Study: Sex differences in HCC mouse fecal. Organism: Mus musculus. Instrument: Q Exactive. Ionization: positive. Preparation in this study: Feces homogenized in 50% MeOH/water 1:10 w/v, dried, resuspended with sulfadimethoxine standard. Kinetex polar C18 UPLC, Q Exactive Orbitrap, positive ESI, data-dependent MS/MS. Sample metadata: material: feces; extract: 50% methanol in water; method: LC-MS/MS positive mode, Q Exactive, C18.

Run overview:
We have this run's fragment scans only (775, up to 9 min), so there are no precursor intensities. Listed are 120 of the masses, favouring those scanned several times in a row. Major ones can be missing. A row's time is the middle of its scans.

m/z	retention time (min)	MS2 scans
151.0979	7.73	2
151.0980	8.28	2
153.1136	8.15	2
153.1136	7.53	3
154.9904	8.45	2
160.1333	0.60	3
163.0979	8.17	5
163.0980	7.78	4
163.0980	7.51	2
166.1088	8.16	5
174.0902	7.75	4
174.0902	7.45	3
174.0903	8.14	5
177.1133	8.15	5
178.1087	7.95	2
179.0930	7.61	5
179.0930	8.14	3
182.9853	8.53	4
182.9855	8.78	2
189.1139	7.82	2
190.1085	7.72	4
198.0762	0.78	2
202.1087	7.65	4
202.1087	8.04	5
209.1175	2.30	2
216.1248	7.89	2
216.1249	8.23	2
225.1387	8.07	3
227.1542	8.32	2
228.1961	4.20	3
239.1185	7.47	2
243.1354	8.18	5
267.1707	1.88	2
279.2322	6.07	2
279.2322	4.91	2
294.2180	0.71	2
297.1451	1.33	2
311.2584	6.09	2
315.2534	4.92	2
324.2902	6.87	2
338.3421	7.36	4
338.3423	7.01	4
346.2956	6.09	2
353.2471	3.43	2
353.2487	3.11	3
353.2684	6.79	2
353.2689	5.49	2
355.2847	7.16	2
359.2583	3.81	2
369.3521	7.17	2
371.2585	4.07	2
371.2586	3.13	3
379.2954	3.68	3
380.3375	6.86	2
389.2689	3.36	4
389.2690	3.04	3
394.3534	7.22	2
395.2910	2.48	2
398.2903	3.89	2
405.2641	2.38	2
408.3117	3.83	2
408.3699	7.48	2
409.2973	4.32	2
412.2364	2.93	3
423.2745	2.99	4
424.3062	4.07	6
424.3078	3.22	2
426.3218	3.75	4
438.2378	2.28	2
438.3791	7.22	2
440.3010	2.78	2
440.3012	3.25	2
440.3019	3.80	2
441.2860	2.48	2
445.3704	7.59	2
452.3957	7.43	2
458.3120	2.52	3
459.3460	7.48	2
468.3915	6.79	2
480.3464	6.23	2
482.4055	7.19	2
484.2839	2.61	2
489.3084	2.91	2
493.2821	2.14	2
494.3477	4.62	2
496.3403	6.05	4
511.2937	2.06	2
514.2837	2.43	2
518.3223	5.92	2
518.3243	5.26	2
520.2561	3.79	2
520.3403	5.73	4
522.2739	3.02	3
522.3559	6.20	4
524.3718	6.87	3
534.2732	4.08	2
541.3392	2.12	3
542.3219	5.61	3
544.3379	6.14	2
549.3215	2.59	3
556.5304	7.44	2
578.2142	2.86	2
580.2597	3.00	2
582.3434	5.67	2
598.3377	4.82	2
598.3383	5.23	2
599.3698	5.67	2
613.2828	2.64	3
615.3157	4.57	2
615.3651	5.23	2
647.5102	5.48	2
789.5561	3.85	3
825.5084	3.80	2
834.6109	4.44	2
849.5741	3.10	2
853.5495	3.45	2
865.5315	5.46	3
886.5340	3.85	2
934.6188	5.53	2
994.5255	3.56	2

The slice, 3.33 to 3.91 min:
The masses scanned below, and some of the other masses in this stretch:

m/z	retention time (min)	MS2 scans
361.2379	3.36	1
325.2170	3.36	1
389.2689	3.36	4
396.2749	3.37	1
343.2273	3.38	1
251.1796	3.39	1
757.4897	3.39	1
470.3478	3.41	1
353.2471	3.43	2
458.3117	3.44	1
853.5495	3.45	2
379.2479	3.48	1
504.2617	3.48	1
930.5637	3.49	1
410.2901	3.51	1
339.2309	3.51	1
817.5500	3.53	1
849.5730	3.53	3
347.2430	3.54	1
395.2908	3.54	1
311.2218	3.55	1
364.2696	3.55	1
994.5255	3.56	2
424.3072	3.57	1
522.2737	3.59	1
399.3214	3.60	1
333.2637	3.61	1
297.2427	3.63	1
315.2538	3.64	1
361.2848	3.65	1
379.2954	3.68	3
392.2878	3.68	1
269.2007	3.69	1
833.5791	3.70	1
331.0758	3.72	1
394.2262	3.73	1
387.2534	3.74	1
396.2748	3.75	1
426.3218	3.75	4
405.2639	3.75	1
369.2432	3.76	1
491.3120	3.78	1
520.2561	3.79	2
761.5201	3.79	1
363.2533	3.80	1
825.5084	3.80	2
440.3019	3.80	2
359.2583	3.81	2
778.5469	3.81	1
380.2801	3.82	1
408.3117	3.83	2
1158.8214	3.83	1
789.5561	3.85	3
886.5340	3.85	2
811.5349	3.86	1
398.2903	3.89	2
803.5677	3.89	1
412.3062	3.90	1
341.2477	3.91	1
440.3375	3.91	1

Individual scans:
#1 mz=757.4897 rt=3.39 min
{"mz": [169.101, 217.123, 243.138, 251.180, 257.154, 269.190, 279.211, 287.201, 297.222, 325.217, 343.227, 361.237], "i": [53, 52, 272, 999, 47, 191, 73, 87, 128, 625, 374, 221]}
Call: Ion formula C44H69O10+; adduct and structure open. Likely class: Steroids and steroid derivatives.
Ranked candidates for C22H34O5 [2M+H]+: CC(C(=O)O)C1CCC2C3C(O)CC4CC(O)CCC4(C)C3CC(=O)C12C: 0.14; CC(C(=O)O)C1CCC2C3C(=O)CC4CC(O)CCC4(C)C3C(O)CC12C: 0.03; other: 0.83
Fragment ions: 169.101 C13H13+; 217.123 C14H17O2+; 243.138 C16H19O2+; 251.180 C19H23+; 257.154 C17H21O2+; 269.190 C19H25O+; 279.211 C21H27+; 287.201 C19H27O2+; 297.222 C21H29O+; 325.217 C22H29O2+; 343.227 C22H31O3+; 361.237 C22H33O4+

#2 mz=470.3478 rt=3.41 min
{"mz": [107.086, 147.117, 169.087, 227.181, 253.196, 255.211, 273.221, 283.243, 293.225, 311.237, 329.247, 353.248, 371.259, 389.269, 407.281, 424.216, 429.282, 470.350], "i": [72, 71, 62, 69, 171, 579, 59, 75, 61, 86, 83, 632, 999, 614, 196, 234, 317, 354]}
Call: C26H48NO6+; most likely C26H44O6 as [M+NH4]+. No structure assigned. Likely class: Steroids and steroid derivatives.
Fragment ions: 107.086 C8H11+; 147.117 C11H15+; 169.087 C9H13O3+; 227.181 C17H23+; 253.196 C19H25+; 255.211 C19H27+; 353.248 C24H33O2+; 371.259 C24H35O3+; 389.269 C24H37O4+; 407.281 C24H39O5+; 470.350 precursor

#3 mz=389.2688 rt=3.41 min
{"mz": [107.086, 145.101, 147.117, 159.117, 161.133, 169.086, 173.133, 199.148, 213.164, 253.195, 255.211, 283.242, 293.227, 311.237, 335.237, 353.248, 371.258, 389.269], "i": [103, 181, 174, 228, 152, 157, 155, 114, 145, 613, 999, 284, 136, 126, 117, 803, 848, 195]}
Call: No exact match. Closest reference: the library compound, CC(C(O)CC(=O)O)C1CCC2C3C(O)CC4CC(O)CCC4(C)C3CCC12C ([M+H-H2O]+ 391.2843), shifted by -2.0157 (-H2). Ion formula C24H37O4+. The formula is firmer than the structure.
Fragment ions: 107.086 C8H11+; 145.101 C11H13+; 147.117 C11H15+; 159.117 C12H15+; 161.133 C12H17+; 169.086 C9H13O3+; 173.133 C13H17+; 199.148 C15H19+; 213.164 C16H21+; 253.195 C19H25+; 255.211 C19H27+; 283.242 C21H31+; 293.227 C22H29+; 311.237 C22H31O+ (loss of C2H6O3); 335.237 C24H31O+ (loss of 3 H2O); 353.248 C24H33O2+ (loss of 2 H2O); 371.258 C24H35O3+ (loss of H2O); 389.269 precursor

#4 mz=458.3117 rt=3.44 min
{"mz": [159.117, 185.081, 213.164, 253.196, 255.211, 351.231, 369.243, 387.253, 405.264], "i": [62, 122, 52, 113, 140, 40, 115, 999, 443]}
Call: C24H44NO7+; most likely C24H40O7 as [M+NH4]+. No structure assigned. Likely class: Steroids and steroid derivatives.
Ranked candidates for C24H40O7 [M+NH4]+: CC(C(O)C(O)C(=O)O)C1CCC2C3C(O)CC4CC(O)CCC4(C)C3CC(O)C12C (in silico): 0.11; CC12CCC(O)CC1CC(O)C1C2CCC2(C)C(C(CO)C(O)C(O)C(=O)O)CCC12 (in silico): 0.03; other: 0.86
Fragment ions: 159.117 C12H15+; 185.081 C9H13O4+; 213.164 C16H21+; 369.243 C24H33O3+; 387.253 C24H35O4+; 405.264 C24H37O5+ (loss of 2 H2O + NH3)

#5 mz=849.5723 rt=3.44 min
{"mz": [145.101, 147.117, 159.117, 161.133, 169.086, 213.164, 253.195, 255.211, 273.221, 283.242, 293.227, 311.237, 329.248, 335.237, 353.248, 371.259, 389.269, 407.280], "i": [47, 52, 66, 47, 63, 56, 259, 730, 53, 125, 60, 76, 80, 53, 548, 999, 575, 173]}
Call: Ion formula C48H81O12+; adduct and structure open. Likely class: Steroids and steroid derivatives.
Fragment ions: 145.101 C11H13+; 147.117 C11H15+; 159.117 C12H15+; 161.133 C12H17+; 169.086 C9H13O3+; 213.164 C16H21+; 253.195 C19H25+; 255.211 C19H27+; 273.221 C19H29O+; 283.242 C21H31+; 293.227 C22H29+; 311.237 C22H31O+; 329.248 C22H33O2+; 335.237 C24H31O+; 353.248 C24H33O2+; 371.259 C24H35O3+; 389.269 C24H37O4+; 407.280 C24H39O5+

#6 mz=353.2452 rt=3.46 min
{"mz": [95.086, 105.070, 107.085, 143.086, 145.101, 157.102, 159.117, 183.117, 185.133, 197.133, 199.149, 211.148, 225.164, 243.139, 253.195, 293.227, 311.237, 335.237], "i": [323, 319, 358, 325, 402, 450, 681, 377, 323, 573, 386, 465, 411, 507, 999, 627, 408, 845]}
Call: Low-mass fragments fit 159.117 C12H15+, 157.102 C12H13+, 145.101 C11H13+, 143.086 C11H11+, 107.085 C8H11+, 105.070 C8H9+, 95.086 C7H11+.

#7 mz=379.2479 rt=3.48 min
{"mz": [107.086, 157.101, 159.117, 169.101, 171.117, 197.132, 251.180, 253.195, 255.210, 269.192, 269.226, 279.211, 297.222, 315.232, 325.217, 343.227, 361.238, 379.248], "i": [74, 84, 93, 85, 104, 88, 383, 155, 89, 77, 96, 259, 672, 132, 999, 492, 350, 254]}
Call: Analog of 3a-7,12-diketo-cholanic-acid (CC(CCC(=O)O)C1CCC2C3C(=O)CC4CC(O)CCC4(C)C3CC(=O)C12C); mass difference -26.0157, -C2H2. Ion C22H35O5+, neutral C22H34O5. The link is tentative.
Fragment ions: 107.086 C8H11+; 157.101 C12H13+; 159.117 C12H15+; 169.101 C13H13+; 171.117 C13H15+; 197.132 C15H17+; 279.211 C21H27+; 297.222 C21H29O+; 315.232 C21H31O2+ (loss of CH2O2 + H2O); 325.217 C22H29O2+ (loss of 3 H2O); 343.227 C22H31O3+ (loss of 2 H2O); 361.238 C22H33O4+ (loss of H2O); 379.248 precursor

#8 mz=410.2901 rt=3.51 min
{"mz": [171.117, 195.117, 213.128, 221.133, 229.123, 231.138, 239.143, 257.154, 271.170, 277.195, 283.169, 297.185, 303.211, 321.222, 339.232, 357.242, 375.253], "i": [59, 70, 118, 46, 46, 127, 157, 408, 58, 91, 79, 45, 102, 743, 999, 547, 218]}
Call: C23H40NO5+; most likely C23H36O5 as [M+NH4]+. No structure assigned. Likely class: Steroids and steroid derivatives.
Ranked candidates for C23H36O5 [M+NH4]+: CC(CC(=O)O)C1CCC2C3C(=O)CC4CC(O)CCC4(C)C3CC(O)C12C: 0.48; CC12CCC(O)CC1CC(=O)C1C2CC(O)C2(C)C(CCCC(=O)O)CCC12: 0.05; CC(CCC(=O)O)C1CCC2C3C(O)CC4CC(O)CCC4(C)C3CC3OC312: 0.04; other: 0.43
Fragment ions: 171.117 C13H15+; 195.117 C15H15+; 213.128 C15H17O+; 221.133 C17H17+; 277.195 C21H25+; 297.185 C20H25O2+; 321.222 C23H29O+; 339.232 C23H31O2+; 357.242 C23H33O3+ (loss of 2 H2O + NH3); 375.253 C23H35O4+ (loss of H2O + NH3)

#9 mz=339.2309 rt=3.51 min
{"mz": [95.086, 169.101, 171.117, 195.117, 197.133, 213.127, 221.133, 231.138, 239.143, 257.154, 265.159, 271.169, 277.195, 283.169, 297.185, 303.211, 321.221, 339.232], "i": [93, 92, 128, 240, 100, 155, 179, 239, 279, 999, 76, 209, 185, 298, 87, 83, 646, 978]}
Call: Tentative composition C23H31O2+.
Fragment ions: 95.086 C7H11+; 169.101 C13H13+; 171.117 C13H15+; 195.117 C15H15+; 197.133 C15H17+; 213.127 C15H17O+; 221.133 C17H17+; 231.138 C15H19O2+; 239.143 C17H19O+; 257.154 C17H21O2+ (loss of C6H10); 265.159 C19H21O+ (loss of C4H10O); 271.169 C18H23O2+ (loss of C5H8); 277.195 C21H25+ (loss of C2H6O2); 283.169 C19H23O2+ (loss of C4H8); 297.185 C20H25O2+ (loss of C3H6); 303.211 C23H27+ (loss of 2 H2O); 321.221 C23H29O+ (loss of H2O); 339.232 precursor

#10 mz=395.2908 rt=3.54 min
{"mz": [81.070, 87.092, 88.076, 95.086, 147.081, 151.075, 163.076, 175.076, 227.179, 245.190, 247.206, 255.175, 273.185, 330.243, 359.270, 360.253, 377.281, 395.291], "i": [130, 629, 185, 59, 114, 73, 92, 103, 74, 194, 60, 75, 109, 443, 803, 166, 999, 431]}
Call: C22H39N2O4+; most likely C22H38N2O4 as [M+H]+. No structure assigned.
Fragment ions: 81.070 C6H9+; 87.092 C4H11N2+; 88.076 C4H10NO+; 95.086 C7H11+; 147.081 C10H11O+; 151.075 C9H11O2+; 163.076 C10H11O2+; 175.076 C11H11O2+; 245.190 C17H25O+; 247.206 C17H27O+; 330.243 C21H32NO2+; 359.270 C22H35N2O2+ (loss of 2 H2O); 360.253 C22H34NO3+ (loss of H2O + NH3); 377.281 C22H37N2O3+ (loss of H2O); 395.291 precursor

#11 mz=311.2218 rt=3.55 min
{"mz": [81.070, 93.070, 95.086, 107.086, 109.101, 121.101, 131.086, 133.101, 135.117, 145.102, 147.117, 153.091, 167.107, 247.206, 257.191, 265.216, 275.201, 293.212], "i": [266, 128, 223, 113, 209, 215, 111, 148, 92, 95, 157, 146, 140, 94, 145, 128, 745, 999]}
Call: Ion formula C18H31O4+; adduct and structure open.
Fragment ions: 81.070 C6H9+; 93.070 C7H9+; 95.086 C7H11+; 107.086 C8H11+; 109.101 C8H13+; 121.101 C9H13+; 131.086 C10H11+; 133.101 C10H13+; 135.117 C10H15+; 145.102 C11H13+; 147.117 C11H15+; 153.091 C9H13O2+; 167.107 C10H15O2+; 247.206 C17H27O+ (loss of CH2O2 + H2O); 257.191 C18H25O+ (loss of 3 H2O); 265.216 C17H29O2+ (loss of CH2O2); 275.201 C18H27O2+ (loss of 2 H2O); 293.212 C18H29O3+ (loss of H2O)

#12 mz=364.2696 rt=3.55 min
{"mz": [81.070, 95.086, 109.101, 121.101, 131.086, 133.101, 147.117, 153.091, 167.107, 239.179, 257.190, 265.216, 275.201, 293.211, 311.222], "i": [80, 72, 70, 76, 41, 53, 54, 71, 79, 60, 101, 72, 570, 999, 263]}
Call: C18H38NO6+; most likely C18H34O6 as [M+NH4]+. No structure assigned. Likely class: Fatty Acyls.
Fragment ions: 81.070 C6H9+; 95.086 C7H11+; 109.101 C8H13+; 121.101 C9H13+; 131.086 C10H11+; 133.101 C10H13+; 147.117 C11H15+; 153.091 C9H13O2+; 167.107 C10H15O2+; 265.216 C17H29O2+; 275.201 C18H27O2+; 293.211 C18H29O3+; 311.222 C18H31O4+ (loss of 2 H2O + NH3)

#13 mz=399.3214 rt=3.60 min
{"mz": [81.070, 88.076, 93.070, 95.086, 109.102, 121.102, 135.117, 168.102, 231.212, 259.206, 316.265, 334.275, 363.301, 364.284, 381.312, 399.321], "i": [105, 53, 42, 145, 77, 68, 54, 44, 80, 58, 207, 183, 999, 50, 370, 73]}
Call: C22H43N2O4+; most likely C22H42N2O4 as [M+H]+. No structure assigned.
Fragment ions: 81.070 C6H9+; 88.076 C4H10NO+; 93.070 C7H9+; 95.086 C7H11+; 109.102 C8H13+; 121.102 C9H13+; 135.117 C10H15+; 168.102 C9H14NO2+; 334.275 C21H36NO2+; 363.301 C22H39N2O2+ (loss of 2 H2O); 381.312 C22H41N2O3+ (loss of H2O); 399.321 precursor

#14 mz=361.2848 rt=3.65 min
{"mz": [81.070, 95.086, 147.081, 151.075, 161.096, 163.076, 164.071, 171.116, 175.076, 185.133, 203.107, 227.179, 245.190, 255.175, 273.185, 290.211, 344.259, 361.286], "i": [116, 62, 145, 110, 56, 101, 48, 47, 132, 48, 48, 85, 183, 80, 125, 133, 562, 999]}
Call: Ion formula C22H37N2O2+; adduct and structure open.
Fragment ions: 81.070 C6H9+; 95.086 C7H11+; 147.081 C10H11O+; 151.075 C9H11O2+; 161.096 C11H13O+; 163.076 C10H11O2+; 164.071 C9H10NO2+; 171.116 C13H15+; 175.076 C11H11O2+; 185.133 C14H17+; 203.107 C13H15O2+; 227.179 C17H23+; 245.190 C17H25O+; 273.185 C18H25O2+ (loss of C4H12N2); 290.211 C18H28NO2+ (loss of C4H9N); 344.259 C22H34NO2+ (loss of NH3); 361.286 precursor

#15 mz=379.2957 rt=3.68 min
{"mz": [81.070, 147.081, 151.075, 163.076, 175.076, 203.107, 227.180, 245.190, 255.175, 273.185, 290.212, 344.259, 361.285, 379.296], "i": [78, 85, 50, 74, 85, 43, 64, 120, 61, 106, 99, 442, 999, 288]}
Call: C22H39N2O3+; most likely C22H38N2O3 as [M+H]+. No structure assigned.
Fragment ions: 81.070 C6H9+; 147.081 C10H11O+; 151.075 C9H11O2+; 163.076 C10H11O2+; 175.076 C11H11O2+; 203.107 C13H15O2+; 245.190 C17H25O+; 290.212 C18H28NO2+ (loss of C4H11NO); 344.259 C22H34NO2+ (loss of H2O + NH3); 361.285 C22H37N2O2+ (loss of H2O); 379.296 precursor

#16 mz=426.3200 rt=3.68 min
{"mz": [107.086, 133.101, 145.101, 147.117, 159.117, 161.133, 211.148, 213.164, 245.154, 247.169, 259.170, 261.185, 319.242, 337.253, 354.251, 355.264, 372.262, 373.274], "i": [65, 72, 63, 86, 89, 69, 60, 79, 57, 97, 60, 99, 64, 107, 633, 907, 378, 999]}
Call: cholic acid, CC(CCC(=O)O)C1CCC2C3C(O)CC4CC(O)CCC4(C)C3CC(O)C12C or a close isomer (C24H40O5, [M+NH4]+). Likely class: Steroids and steroid derivatives.
Ranked candidates for C24H40O5 [M+NH4]+: cholic acid, CC(CCC(=O)O)C1CCC2C3C(O)CC4CC(O)CCC4(C)C3CC(O)C12C: 0.25; Muricholic acid, CC(CCC(=O)O)C1CCC2C3C(O)C(O)C4CC(O)CCC4(C)C3CCC12C: 0.10; CC(CCC(=O)O)C1CCC2C3C(O)CC4CC(O)CCC4(C)C3C(O)CC12C: 0.06; CC(CCC(=O)O)C1CC(O)C2C3CCC4CC(O)CCC4(C)C3C(O)CC12C: 0.05; CC(CCC(=O)O)C1C(O)CC2C3C(O)CC4CCCCC4(C)C3CC(O)C21C: 0.05; other: 0.49
Fragment ions: 107.086 C8H11+; 133.101 C10H13+; 145.101 C11H13+; 147.117 C11H15+; 159.117 C12H15+; 161.133 C12H17+; 211.148 C16H19+; 213.164 C16H21+; 337.253 C24H33O+; 355.264 C24H35O2+; 373.274 C24H37O3+ (loss of 2 H2O + NH3)

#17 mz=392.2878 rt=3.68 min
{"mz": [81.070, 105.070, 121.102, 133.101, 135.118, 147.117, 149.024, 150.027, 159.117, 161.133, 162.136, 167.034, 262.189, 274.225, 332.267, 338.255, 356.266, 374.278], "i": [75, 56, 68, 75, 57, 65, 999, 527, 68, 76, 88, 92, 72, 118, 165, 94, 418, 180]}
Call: Ion formula C24H39O4+; adduct and structure open. What was isolated is the M+1 isotope of that ion.

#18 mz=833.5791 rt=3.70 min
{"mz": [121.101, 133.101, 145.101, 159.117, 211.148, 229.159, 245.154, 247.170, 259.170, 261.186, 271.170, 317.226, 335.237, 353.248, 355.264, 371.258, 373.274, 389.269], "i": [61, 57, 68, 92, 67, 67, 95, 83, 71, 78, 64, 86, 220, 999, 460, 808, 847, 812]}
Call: Low-mass fragments fit 159.117 C12H15+, 145.101 C11H13+, 133.101 C10H13+, 121.101 C9H13+.

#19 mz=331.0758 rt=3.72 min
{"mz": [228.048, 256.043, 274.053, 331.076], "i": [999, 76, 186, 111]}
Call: Tentative composition C16H15N2O4S+. Likely class: Carboxylic acids and derivatives.
Ranked candidates for C16H14N2O4S [M+H]+: CC(C(=O)NCC(=O)O)c1ccc2oc(-c3cccs3)nc2c1 (in silico): 0.12; other: 0.88
Fragment ions: 228.048 C13H10NOS+; 256.043 C14H10NO2S+ (loss of C2H5NO2); 274.053 C14H12NO3S+ (loss of C2H3NO); 331.076 precursor

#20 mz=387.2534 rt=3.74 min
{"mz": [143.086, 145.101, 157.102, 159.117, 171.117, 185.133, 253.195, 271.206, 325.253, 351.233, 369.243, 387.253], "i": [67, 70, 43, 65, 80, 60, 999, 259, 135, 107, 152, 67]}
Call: Ion formula C24H35O4+; adduct and structure open. Likely class: Steroids and steroid derivatives.
Fragment ions: 143.086 C11H11+; 145.101 C11H13+; 157.102 C12H13+; 159.117 C12H15+; 171.117 C13H15+; 185.133 C14H17+; 253.195 C19H25+; 271.206 C19H27O+; 325.253 C23H33O+ (loss of CH2O3); 351.233 C24H31O2+ (loss of 2 H2O); 369.243 C24H33O3+ (loss of H2O); 387.253 precursor

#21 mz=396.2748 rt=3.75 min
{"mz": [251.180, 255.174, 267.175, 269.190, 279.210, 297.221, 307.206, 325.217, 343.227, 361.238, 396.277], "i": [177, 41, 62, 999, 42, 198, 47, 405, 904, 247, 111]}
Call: Ion formula C22H38NO5+; adduct and structure open. Likely class: Steroids and steroid derivatives.
Fragment ions: 251.180 C19H23+; 267.175 C19H23O+; 269.190 C19H25O+; 279.210 C21H27+; 297.221 C21H29O+; 307.206 C22H27O+; 325.217 C22H29O2+; 343.227 C22H31O3+ (loss of 2 H2O + NH3); 361.238 C22H33O4+ (loss of H2O + NH3); 396.277 precursor

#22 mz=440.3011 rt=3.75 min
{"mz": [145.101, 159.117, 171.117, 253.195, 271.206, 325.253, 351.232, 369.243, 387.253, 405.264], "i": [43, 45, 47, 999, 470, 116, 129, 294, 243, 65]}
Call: C24H42NO6+; most likely C24H38O6 as [M+NH4]+. No structure assigned. Much of the strong signal is not assigned to this ion.

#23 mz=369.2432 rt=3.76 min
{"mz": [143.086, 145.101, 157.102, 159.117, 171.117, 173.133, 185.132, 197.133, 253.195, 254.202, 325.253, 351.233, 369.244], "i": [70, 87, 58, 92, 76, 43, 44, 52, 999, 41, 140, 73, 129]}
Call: Ion formula C24H33O3+; adduct and structure open. Likely class: Steroids and steroid derivatives.
Fragment ions: 143.086 C11H11+; 145.101 C11H13+; 157.102 C12H13+; 159.117 C12H15+; 171.117 C13H15+; 173.133 C13H17+; 185.132 C14H17+; 197.133 C15H17+; 253.195 C19H25+; 325.253 C23H33O+ (loss of CO2); 351.233 C24H31O2+ (loss of H2O); 369.244 precursor

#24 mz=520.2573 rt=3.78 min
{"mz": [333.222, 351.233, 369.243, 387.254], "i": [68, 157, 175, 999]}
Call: Candidate ion formulas, none certain: C22H45NNaO7P2+ 0.22.

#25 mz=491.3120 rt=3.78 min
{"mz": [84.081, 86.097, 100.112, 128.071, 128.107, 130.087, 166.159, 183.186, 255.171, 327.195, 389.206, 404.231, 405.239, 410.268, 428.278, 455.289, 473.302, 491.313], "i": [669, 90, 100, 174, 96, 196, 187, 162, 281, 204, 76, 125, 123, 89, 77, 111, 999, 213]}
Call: Tentative composition C27H43N2O6+.
Fragment ions: 84.081 C5H10N+; 86.097 C5H12N+; 100.112 C6H14N+; 128.071 C6H10NO2+; 128.107 C7H14NO+; 130.087 C6H12NO2+; 166.159 C11H20N+; 183.186 C11H23N2+; 255.171 C13H23N2O3+; 327.195 C21H27O3+; 389.206 C21H29N2O5+; 404.231 C22H32N2O5+•; 405.239 C22H33N2O5+ (loss of C5H10O); 410.268 C26H36NO3+; 455.289 C27H39N2O4+ (loss of 2 H2O); 473.302 C27H41N2O5+ (loss of H2O); 491.313 precursor

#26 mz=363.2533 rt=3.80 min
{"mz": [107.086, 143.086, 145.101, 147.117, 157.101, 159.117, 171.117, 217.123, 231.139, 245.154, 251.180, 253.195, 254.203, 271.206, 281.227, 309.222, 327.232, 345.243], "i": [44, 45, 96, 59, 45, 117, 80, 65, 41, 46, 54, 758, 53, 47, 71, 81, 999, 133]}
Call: C22H35O4+; most likely C22H34O4 as [M+H]+. No structure assigned. Likely class: Steroids and steroid derivatives.
Ranked candidates: Dinorhyocholic acid, CC(C(=O)O)C1CCC2C3C(O)C(O)C4CC(O)CCC4(C)C3CCC12C as [M+H-H2O]+: 0.12; CC1C(=O)OC2CC3C4CCC5CC(O)C(O)CC5(C)C4CCC3(C)C21 as [M+H]+: 0.09; CC(C(=O)O)C1CCC2C3CCC4CC(O)CCC4(C)C3C(=O)CC12C as [M+H]+: 0.08; Dinoravicholic acid, CC(C(=O)O)C1C(O)CC2C3C(O)CC4CC(O)CCC4(C)C3CCC21C as [M+H-H2O]+: 0.07; other: 0.64
Fragment ions: 107.086 C8H11+; 143.086 C11H11+; 145.101 C11H13+; 147.117 C11H15+; 157.101 C12H13+; 159.117 C12H15+; 171.117 C13H15+; 217.123 C14H17O2+; 231.139 C15H19O2+; 245.154 C16H21O2+; 251.180 C19H23+; 253.195 C19H25+; 271.206 C19H27O+ (loss of C3H8O3); 281.227 C21H29+; 309.222 C22H29O+ (loss of 3 H2O); 327.232 C22H31O2+ (loss of 2 H2O); 345.243 C22H33O3+ (loss of H2O)

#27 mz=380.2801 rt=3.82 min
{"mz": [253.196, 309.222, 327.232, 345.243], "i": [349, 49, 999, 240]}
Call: Comes out with scan 26, and the two masses fit one molecule, C22H34O4, as [M+H]+ there and [M+NH4]+ here. The ion is then C22H38NO4+.
Fragment ions: 253.196 C19H25+; 309.222 C22H29O+; 327.232 C22H31O2+ (loss of 2 H2O + NH3); 345.243 C22H33O3+ (loss of H2O + NH3)

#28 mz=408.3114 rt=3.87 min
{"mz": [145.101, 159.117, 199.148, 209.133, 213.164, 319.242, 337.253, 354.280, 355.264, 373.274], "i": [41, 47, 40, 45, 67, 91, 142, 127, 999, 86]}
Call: Tentatively 7alpha-hydroxy-3-oxo-5beta-cholan-24-oate, CC(CCC(=O)O)C1CCC2C3C(O)CC4CC(=O)CCC4(C)C3CCC12C or a related isomer (C24H38O4, [M+NH4]+). Likely class: Steroids and steroid derivatives.
Fragment ions: 145.101 C11H13+; 159.117 C12H15+; 199.148 C15H19+; 209.133 C16H17+; 213.164 C16H21+; 319.242 C24H31+; 337.253 C24H33O+; 354.280 C24H36NO+ (loss of 3 H2O); 355.264 C24H35O2+ (loss of 2 H2O + NH3); 373.274 C24H37O3+ (loss of H2O + NH3)

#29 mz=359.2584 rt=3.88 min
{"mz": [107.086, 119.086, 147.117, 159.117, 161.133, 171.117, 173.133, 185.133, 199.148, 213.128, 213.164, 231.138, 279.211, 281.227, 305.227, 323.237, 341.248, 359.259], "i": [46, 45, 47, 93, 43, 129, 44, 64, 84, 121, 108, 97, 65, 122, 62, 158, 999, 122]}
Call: Ion formula C23H35O3+; adduct and structure open. Likely class: Steroids and steroid derivatives.
Fragment ions: 107.086 C8H11+; 119.086 C9H11+; 147.117 C11H15+; 159.117 C12H15+; 161.133 C12H17+; 171.117 C13H15+; 173.133 C13H17+; 185.133 C14H17+; 199.148 C15H19+; 213.128 C15H17O+; 213.164 C16H21+; 231.138 C15H19O2+; 279.211 C21H27+; 281.227 C21H29+ (loss of C2H6O3); 305.227 C23H29+ (loss of 3 H2O); 323.237 C23H31O+ (loss of 2 H2O); 341.248 C23H33O2+ (loss of H2O); 359.259 precursor

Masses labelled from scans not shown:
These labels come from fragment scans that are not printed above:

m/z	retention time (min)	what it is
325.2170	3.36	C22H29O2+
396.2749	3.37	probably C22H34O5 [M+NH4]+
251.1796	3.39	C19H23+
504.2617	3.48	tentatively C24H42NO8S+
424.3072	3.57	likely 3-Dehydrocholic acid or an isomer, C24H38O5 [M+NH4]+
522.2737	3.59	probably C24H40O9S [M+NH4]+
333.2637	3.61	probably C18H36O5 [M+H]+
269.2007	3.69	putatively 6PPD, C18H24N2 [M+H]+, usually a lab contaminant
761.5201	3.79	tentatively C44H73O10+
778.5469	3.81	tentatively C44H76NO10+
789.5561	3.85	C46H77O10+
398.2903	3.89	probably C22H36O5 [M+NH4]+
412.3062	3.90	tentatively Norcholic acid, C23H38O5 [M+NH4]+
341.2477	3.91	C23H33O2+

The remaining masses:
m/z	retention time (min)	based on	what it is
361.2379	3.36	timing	probably [M+H-H2O]+ of the molecule that gives 396.2749 (C22H34O5)
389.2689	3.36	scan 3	C24H37O4+
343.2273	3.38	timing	probably [M+H-2H2O]+ of the molecule that gives 396.2749 (C22H34O5)
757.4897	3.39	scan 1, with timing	probably [2M+H]+ of the molecule that gives 396.2749 (C22H34O5)
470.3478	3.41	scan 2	probably C26H44O6 [M+NH4]+
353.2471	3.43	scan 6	unknown
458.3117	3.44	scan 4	probably C24H40O7 [M+NH4]+
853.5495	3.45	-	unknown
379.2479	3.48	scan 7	C22H35O5+
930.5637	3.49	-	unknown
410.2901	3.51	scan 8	probably C23H36O5 [M+NH4]+
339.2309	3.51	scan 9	tentatively C23H31O2+
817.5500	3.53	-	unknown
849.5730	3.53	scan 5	C48H81O12+
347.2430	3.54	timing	probably [M+H]+ of the molecule that gives 364.2696 (C18H34O6)
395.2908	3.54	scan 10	probably C22H38N2O4 [M+H]+
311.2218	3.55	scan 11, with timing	probably [M+H-2H2O]+ of the molecule that gives 364.2696 (C18H34O6)
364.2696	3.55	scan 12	probably C18H34O6 [M+NH4]+
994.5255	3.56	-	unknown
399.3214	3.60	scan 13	probably C22H42N2O4 [M+H]+
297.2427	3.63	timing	probably [M+H-2H2O]+ of the molecule that gives 333.2637 (C18H36O5)
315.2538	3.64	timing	probably [M+H-H2O]+ of the molecule that gives 333.2637 (C18H36O5)
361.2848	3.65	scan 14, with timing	probably [M+H-H2O]+ of the molecule that gives 379.2954 (C22H38N2O3)
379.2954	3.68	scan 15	probably C22H38N2O3 [M+H]+
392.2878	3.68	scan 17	perhaps an isotope peak of C24H39O4+
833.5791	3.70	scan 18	unknown
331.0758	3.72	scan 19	tentatively C16H15N2O4S+
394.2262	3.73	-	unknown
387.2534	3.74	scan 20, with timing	probably [M+H-2H2O]+ of the molecule that gives 440.3019 (C24H38O6)
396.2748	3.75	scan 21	C22H38NO5+
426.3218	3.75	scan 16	cholic acid or an isomer, C24H40O5 [M+NH4]+
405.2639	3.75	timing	probably [M+H-H2O]+ of the molecule that gives 440.3019 (C24H38O6)
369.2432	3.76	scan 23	C24H33O3+
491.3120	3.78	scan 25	tentatively C27H43N2O6+
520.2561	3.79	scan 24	unknown
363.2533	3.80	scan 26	probably C22H34O4 [M+H]+
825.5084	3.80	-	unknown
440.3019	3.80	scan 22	probably C24H38O6 [M+NH4]+ (the spectrum may be mixed)
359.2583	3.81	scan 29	C23H35O3+
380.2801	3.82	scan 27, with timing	probably [M+NH4]+ of the molecule that gives 363.2533 (C22H34O4)
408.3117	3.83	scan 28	tentatively 7alpha-hydroxy-3-oxo-5beta-cholan-24-oate or an isomer, C24H38O4 [M+NH4]+
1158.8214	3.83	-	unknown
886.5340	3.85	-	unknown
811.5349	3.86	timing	probably [2M+Na]+ of the molecule that gives 412.3062 (tentatively Norcholic acid)
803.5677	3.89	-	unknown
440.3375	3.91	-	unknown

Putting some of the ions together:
- At 3.37 min, 4 masses probably come from one molecule, C22H34O5: 396.2749 [M+NH4]+, 361.2379 [M+H-H2O]+, 343.2273 [M+H-2H2O]+ and 757.4897 [2M+H]+.
- At 3.55 min, 3 masses probably come from one molecule, C18H34O6: 364.2696 [M+NH4]+, 347.2430 [M+H]+ and 311.2218 [M+H-2H2O]+.
- At 3.61 min, 3 masses probably come from one molecule, C18H36O5: 333.2637 [M+H]+, 315.2538 [M+H-H2O]+ and 297.2427 [M+H-2H2O]+.
- At 3.68 min, 2 masses probably come from one molecule, C22H38N2O3: 379.2954 [M+H]+ and 361.2848 [M+H-H2O]+.
- At 3.80 min, 2 masses probably come from one molecule, C22H34O4: 363.2533 [M+H]+ and 380.2801 [M+NH4]+.
- At 3.80 min, 3 masses probably come from one molecule, C24H38O6: 440.3019 [M+NH4]+, 405.2639 [M+H-H2O]+ and 387.2534 [M+H-2H2O]+.
- At 3.90 min, 2 masses probably come from one molecule, tentatively Norcholic acid (C23H38O5): 412.3062 [M+NH4]+ and 811.5349 [2M+Na]+.